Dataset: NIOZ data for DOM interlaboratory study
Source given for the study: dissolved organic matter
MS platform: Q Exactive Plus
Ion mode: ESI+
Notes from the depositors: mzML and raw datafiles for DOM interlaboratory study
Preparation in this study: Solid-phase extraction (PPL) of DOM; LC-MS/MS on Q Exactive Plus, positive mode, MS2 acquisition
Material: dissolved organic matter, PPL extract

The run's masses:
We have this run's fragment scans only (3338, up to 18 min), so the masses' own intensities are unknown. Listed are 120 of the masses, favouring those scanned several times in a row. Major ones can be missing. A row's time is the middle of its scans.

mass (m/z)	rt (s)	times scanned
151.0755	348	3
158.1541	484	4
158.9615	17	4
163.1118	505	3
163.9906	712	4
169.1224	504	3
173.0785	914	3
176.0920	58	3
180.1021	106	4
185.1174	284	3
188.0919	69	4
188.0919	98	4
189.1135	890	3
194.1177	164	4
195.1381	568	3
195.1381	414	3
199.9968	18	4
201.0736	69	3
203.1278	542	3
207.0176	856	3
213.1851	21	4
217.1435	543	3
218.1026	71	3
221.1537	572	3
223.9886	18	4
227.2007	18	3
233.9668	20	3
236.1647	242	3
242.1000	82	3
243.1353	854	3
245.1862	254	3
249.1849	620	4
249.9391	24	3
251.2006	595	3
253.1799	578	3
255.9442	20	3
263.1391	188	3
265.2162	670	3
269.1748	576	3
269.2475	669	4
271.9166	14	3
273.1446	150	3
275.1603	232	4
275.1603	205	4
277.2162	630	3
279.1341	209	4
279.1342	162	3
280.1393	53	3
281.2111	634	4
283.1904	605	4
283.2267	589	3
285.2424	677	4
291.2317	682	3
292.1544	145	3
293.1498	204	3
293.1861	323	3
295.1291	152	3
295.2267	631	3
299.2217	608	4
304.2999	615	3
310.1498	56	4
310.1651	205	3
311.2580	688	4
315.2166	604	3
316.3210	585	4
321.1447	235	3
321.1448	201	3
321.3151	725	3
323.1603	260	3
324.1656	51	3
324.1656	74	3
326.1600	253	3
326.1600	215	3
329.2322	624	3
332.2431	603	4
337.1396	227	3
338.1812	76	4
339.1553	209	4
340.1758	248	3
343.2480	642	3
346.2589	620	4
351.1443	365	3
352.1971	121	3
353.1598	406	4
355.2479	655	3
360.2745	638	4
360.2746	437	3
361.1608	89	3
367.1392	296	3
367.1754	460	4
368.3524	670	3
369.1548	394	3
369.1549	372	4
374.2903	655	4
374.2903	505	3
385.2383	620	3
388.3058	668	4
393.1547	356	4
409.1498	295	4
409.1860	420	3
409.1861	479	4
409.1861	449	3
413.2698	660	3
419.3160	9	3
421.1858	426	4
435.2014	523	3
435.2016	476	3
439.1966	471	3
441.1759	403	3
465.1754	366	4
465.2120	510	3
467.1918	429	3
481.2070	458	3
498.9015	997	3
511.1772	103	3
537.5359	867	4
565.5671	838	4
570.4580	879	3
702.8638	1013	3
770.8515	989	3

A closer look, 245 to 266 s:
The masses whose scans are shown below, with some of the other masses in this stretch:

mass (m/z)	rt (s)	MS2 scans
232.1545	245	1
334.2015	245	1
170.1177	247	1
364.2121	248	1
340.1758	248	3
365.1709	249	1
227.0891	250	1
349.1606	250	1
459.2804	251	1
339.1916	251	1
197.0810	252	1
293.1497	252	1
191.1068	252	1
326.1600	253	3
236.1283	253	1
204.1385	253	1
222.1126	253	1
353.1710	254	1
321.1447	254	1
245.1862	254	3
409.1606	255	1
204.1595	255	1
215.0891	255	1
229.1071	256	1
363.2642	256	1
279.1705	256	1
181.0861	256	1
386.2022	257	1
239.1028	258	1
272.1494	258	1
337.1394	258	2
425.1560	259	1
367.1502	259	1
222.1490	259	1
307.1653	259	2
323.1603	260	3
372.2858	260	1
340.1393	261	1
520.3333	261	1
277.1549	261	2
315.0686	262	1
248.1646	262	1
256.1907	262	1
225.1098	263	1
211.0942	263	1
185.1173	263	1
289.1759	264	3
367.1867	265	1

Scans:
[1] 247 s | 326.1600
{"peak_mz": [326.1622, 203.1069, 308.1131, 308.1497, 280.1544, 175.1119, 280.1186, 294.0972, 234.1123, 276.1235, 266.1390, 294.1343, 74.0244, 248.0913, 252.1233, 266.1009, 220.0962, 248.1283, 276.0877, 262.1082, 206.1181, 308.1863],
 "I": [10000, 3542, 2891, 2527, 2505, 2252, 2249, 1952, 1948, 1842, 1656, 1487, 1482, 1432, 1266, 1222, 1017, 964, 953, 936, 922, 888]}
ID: Ion C16H24NO6+, likely [M+H]+ of C16H23NO6; structure open. A better scan would help confirm this.
Assigned peaks: m/z 326.1622 C16H24NO6+ (precursor) | m/z 308.1497 C16H22NO5+ | m/z 294.1343 C15H20NO5+ | m/z 280.1544 C15H22NO4+ | m/z 280.1186 C14H18NO5+ | m/z 276.1235 C15H18NO4+ | m/z 266.1390 C14H20NO4+ | m/z 262.1082 C14H16NO4+ | m/z 252.1233 C13H18NO4+ | m/z 248.1283 C14H18NO3+ | m/z 234.1123 C13H16NO3+ | m/z 206.1181 C12H16NO2+ | m/z 203.1069 C13H15O2+ | m/z 175.1119 C12H15O+ | m/z 74.0244 C2H4NO2+

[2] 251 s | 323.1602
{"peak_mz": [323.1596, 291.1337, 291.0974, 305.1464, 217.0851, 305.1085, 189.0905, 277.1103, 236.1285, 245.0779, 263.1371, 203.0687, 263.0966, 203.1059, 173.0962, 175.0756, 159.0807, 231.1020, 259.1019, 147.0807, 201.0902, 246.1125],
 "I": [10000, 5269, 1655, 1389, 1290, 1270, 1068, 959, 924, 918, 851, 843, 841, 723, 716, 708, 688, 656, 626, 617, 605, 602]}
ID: Ion formula C16H23N2O5+; adduct and structure open. A better scan would help confirm this.

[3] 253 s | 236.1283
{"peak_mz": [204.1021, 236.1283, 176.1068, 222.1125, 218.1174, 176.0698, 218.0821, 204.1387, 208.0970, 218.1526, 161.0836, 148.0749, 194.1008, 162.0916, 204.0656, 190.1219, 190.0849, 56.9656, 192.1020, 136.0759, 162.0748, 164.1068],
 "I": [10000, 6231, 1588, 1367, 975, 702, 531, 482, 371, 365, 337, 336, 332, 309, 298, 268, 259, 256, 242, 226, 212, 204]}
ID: Ion C13H18NO3+, likely [M+H]+ of C13H17NO3; structure open.
Assigned peaks: m/z 236.1283 C13H18NO3+ (precursor) | m/z 222.1125 C12H16NO3+ | m/z 218.1174 C13H16NO2+ | m/z 204.1021 C12H14NO2+ | m/z 176.1068 C11H14NO+

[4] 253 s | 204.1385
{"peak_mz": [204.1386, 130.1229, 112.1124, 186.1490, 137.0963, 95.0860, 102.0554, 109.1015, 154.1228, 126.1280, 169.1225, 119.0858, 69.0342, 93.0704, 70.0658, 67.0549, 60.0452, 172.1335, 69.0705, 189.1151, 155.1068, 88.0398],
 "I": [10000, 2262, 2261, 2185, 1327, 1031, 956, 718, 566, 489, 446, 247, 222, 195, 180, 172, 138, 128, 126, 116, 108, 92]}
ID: Ion formula probably C13H18NO+. This ion alone may not settle the call.

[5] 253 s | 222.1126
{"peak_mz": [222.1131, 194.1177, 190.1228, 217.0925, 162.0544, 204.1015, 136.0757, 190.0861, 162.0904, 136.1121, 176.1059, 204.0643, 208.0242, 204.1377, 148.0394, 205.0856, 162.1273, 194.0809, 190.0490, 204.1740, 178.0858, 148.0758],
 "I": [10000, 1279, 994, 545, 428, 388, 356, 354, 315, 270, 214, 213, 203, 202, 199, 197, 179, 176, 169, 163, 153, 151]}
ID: Ion formula C12H16NO3+; adduct and structure open. This ion alone may not settle the call.

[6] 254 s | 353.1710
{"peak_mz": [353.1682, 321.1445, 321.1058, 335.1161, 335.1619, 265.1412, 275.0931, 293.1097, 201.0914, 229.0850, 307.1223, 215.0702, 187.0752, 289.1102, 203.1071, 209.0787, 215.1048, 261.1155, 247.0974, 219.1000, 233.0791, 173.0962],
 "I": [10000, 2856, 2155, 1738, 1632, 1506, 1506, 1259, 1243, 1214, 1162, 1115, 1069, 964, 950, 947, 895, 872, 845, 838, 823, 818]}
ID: Mass differences fit H2O to 335.1619, CH4O to 321.1445. Small ions: 173.0962 C12H13O+.

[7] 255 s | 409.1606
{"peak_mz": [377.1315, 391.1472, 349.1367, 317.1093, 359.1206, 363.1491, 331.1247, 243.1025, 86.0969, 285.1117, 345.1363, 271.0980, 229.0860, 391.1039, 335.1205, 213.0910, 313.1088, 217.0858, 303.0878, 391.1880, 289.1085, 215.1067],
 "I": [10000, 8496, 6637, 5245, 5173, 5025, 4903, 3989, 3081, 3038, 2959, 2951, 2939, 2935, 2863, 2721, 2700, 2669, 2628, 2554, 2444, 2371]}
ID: Small ions: 86.0969 C5H12N+.

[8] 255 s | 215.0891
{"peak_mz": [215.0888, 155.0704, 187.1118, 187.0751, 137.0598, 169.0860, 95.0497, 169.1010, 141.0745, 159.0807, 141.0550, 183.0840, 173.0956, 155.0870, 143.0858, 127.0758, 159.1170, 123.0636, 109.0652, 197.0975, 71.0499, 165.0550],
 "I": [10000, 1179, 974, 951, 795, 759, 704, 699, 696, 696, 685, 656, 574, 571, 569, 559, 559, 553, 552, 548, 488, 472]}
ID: Small ions: 143.0858 C11H11+, 141.0550 C7H9O3+, 71.0499 C4H7O+.

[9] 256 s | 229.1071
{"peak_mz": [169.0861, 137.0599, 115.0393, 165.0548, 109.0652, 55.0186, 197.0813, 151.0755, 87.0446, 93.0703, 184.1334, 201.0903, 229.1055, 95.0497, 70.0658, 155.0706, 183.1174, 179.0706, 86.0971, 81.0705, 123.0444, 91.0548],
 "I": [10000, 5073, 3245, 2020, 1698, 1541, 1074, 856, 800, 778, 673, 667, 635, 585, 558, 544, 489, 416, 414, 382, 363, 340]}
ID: Ion C11H17O5+, likely [M+H]+ of C11H16O5; structure open.
Assigned peaks: m/z 229.1055 C11H17O5+ (precursor) | m/z 197.0813 C10H13O4+ | m/z 179.0706 C10H11O3+ | m/z 169.0861 C9H13O3+ | m/z 165.0548 C9H9O3+ | m/z 155.0706 C8H11O3+ | m/z 151.0755 C9H11O2+ | m/z 137.0599 C8H9O2+ | m/z 115.0393 C5H7O3+ | m/z 109.0652 C7H9O+ | m/z 95.0497 C6H7O+ | m/z 93.0703 C7H9+ | m/z 87.0446 C4H7O2+ | m/z 55.0186 C3H3O+

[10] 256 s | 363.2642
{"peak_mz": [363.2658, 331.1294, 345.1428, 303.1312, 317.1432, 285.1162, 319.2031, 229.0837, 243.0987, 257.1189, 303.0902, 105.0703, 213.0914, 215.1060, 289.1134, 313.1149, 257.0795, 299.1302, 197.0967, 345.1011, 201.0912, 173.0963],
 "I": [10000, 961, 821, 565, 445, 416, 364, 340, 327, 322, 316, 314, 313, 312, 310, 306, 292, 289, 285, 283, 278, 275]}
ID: Small ions: 173.0963 C12H13O+, 105.0703 C8H9+.

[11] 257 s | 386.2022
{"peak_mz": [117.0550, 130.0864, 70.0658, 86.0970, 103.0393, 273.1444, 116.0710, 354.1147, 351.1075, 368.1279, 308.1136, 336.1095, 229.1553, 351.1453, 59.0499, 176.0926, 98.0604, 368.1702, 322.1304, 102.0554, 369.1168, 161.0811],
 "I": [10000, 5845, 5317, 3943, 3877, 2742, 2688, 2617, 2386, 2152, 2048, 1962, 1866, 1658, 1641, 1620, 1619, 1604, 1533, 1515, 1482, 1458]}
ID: Candidate ion formulas, none certain: C15H32NO10+ 0.50. Small ions: 161.0811 C7H13O4+, 130.0864 C6H12NO2+, 117.0550 C5H9O3+, 116.0710 C5H10NO2+, 103.0393 C4H7O3+, 102.0554 C4H8NO2+, 98.0604 C5H8NO+, 86.0970 C5H12N+, 70.0658 C4H8N+.

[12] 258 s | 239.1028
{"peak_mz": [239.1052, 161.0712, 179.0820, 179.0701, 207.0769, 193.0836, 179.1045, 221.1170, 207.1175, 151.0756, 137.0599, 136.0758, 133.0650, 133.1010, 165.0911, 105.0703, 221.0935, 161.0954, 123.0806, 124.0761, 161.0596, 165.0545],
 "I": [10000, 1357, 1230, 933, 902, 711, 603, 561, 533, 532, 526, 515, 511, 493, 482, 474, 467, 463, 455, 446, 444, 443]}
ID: Mass differences fit H2O to 221.0935, CH4O to 207.0769, C2H4O2 to 179.0820. Small ions: 136.0758 C8H10NO+, 124.0761 C7H10NO+, 123.0806 C8H11O+, 105.0703 C8H9+.

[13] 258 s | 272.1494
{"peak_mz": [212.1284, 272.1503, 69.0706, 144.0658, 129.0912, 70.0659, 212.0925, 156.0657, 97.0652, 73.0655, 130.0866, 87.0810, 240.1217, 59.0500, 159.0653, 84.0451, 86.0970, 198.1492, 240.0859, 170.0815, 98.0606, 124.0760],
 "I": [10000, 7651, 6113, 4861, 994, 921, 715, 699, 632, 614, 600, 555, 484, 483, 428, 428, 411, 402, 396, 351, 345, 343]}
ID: Ion C13H22NO5+, likely [M+H]+ of C13H21NO5; structure open.
Assigned peaks: m/z 272.1503 C13H22NO5+ (precursor) | m/z 212.1284 C11H18NO3+ | m/z 212.0925 C10H14NO4+ | m/z 198.1492 C11H20NO2+ | m/z 159.0653 C7H11O4+ | m/z 156.0657 C7H10NO3+ | m/z 144.0658 C6H10NO3+ | m/z 130.0866 C6H12NO2+ | m/z 129.0912 C7H13O2+ | m/z 97.0652 C6H9O+ | m/z 87.0810 C5H11O+ | m/z 86.0970 C5H12N+ | m/z 84.0451 C4H6NO+ | m/z 73.0655 C4H9O+ | m/z 70.0659 C4H8N+ | m/z 69.0706 C5H9+ | m/z 59.0500 C3H7O+

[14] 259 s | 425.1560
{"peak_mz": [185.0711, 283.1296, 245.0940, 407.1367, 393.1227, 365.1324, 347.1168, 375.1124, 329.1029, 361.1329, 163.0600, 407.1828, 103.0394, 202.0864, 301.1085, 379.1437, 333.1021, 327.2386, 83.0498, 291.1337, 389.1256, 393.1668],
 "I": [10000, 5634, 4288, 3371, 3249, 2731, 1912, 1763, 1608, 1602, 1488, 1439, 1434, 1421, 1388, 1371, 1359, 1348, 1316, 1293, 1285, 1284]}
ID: Mass differences fit C6H12O6 to 245.0940. Small ions: 103.0394 C4H7O3+, 83.0498 C5H7O+.

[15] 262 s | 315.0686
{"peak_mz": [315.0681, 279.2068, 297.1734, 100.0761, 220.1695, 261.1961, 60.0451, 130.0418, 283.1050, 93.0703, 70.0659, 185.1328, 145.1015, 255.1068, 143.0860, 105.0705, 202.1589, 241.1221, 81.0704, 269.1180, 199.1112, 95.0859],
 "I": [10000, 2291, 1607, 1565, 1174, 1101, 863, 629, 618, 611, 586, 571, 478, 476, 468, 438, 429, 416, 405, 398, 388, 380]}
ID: Small ions: 145.1015 C11H13+, 143.0860 C11H11+, 105.0705 C8H9+, 100.0761 C5H10NO+, 95.0859 C7H11+, 93.0703 C7H9+, 81.0704 C6H9+, 60.0451 C2H6NO+.

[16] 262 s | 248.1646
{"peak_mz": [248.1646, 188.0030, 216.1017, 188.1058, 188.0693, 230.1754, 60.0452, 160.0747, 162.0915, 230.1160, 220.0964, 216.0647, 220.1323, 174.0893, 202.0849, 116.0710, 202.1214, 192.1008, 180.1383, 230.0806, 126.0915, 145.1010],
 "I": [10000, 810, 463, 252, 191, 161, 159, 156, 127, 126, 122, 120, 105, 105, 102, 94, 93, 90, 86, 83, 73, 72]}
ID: Ion formula C15H22NO2+; adduct and structure open.

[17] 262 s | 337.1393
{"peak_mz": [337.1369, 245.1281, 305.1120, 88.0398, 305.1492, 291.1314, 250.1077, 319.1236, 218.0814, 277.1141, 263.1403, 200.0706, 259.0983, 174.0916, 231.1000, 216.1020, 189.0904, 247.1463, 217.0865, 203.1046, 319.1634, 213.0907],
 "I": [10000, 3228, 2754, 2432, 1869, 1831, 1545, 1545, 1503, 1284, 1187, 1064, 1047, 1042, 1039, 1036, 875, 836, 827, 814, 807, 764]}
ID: Reads as metal adduct ion.

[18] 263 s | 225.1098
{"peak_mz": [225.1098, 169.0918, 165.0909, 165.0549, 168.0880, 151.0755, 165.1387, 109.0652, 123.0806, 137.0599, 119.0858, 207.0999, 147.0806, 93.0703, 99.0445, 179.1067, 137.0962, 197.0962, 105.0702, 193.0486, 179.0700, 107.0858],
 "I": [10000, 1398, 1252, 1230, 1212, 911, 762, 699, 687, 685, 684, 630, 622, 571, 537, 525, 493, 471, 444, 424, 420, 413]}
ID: Mass differences fit H2O to 207.0999. Small ions: 99.0445 C5H7O2+.

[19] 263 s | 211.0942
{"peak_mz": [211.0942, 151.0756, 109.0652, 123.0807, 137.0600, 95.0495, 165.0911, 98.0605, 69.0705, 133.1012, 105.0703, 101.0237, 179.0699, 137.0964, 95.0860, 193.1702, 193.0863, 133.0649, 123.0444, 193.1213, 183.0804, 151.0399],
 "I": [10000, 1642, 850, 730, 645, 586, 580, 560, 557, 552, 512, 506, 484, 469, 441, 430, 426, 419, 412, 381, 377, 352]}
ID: Ion formula probably C9H16NaO4+. The call may need more than this one scan.
Assigned peaks: m/z 211.0942 C9H16NaO4+ (precursor) | m/z 151.0756 C9H11O2+ | m/z 137.0964 C9H13O+ | m/z 137.0600 C8H9O2+ | m/z 133.0649 C9H9O+ | m/z 123.0807 C8H11O+ | m/z 123.0444 C7H7O2+ | m/z 109.0652 C7H9O+ | m/z 105.0703 C8H9+ | m/z 101.0237 C4H5O3+ | m/z 95.0860 C7H11+ | m/z 95.0495 C6H7O+ | m/z 69.0705 C5H9+

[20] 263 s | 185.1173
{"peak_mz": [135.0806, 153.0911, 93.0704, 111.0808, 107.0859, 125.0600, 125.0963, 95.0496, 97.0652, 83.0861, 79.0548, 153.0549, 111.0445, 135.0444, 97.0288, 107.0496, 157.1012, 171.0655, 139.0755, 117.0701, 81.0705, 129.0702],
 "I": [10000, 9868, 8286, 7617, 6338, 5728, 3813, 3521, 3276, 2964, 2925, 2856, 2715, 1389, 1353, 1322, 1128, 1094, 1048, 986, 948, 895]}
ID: Tentatively the lipid FA 9:2;O methyl ester (C10H16O3, [M+H]+).
Assigned peaks: m/z 153.0911 C9H13O2+ | m/z 139.0755 C8H11O2+ | m/z 135.0806 C9H11O+ | m/z 125.0963 C8H13O+ | m/z 125.0600 C7H9O2+ | m/z 117.0701 C9H9+ | m/z 111.0808 C7H11O+ | m/z 111.0445 C6H7O2+ | m/z 107.0859 C8H11+ | m/z 107.0496 C7H7O+ | m/z 97.0652 C6H9O+ | m/z 97.0288 C5H5O2+ | m/z 95.0496 C6H7O+ | m/z 93.0704 C7H9+ | m/z 83.0861 C6H11+ | m/z 81.0705 C6H9+ | m/z 79.0548 C6H7+

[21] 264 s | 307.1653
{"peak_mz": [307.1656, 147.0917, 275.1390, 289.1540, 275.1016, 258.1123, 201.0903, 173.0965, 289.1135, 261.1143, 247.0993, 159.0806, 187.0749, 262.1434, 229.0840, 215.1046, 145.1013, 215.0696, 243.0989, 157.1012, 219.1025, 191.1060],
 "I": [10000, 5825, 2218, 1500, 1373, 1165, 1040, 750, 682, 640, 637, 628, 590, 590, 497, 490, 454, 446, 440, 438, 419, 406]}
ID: Ion formula probably C16H23N2O4+.
Assigned peaks: m/z 307.1656 C16H23N2O4+ (precursor) | m/z 275.1390 C15H19N2O3+ | m/z 258.1123 C15H16NO3+ | m/z 219.1025 C13H15O3+ | m/z 173.0965 C12H13O+ | m/z 159.0806 C11H11O+ | m/z 157.1012 C12H13+ | m/z 147.0917 C9H11N2+ | m/z 145.1013 C11H13+

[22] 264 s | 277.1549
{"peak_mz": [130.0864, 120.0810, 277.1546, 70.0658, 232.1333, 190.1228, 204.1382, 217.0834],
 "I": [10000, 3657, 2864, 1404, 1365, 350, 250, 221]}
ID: Ion C15H21N2O3+, likely [M+H]+ of C15H20N2O3; structure open. Likely class: Carboxylic acids and derivatives.
Assigned peaks: m/z 277.1546 C15H21N2O3+ (precursor) | m/z 232.1333 C14H18NO2+ | m/z 130.0864 C6H12NO2+ | m/z 120.0810 C8H10N+ | m/z 70.0658 C4H8N+

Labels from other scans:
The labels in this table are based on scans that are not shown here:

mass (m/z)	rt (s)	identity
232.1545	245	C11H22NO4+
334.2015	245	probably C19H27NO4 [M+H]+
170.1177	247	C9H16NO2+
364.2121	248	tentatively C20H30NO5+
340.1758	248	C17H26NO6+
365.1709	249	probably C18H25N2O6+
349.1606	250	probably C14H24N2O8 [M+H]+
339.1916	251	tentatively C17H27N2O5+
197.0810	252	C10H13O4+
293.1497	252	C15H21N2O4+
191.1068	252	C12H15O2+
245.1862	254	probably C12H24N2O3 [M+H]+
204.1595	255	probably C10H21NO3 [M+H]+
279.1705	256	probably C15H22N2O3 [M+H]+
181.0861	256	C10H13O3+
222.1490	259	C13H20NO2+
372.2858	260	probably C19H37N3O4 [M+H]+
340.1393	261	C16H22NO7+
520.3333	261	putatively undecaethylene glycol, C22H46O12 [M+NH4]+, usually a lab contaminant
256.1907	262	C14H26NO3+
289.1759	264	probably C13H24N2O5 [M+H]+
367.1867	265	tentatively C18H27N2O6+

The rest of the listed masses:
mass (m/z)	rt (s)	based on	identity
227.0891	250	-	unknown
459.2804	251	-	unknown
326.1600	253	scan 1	probably C16H23NO6 [M+H]+
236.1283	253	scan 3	probably C13H17NO3 [M+H]+
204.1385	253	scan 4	tentatively C13H18NO+
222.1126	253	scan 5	probably C12H16NO3+
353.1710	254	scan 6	unknown
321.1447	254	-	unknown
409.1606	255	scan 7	unknown
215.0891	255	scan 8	unknown
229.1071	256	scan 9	probably C11H16O5 [M+H]+
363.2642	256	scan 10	unknown
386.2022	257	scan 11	unknown
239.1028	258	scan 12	unknown
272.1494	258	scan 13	probably C13H21NO5 [M+H]+
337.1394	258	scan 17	probably a metal adduct ion
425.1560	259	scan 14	unknown
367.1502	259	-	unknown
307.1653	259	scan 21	tentatively C16H23N2O4+
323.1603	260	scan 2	probably C16H23N2O5+
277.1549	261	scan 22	probably C15H20N2O3 [M+H]+
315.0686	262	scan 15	unknown
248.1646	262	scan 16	probably C15H22NO2+
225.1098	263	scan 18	unknown
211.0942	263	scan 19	tentatively C9H16NaO4+
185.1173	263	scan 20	tentatively FA 9:2;O methyl ester, C10H16O3 [M+H]+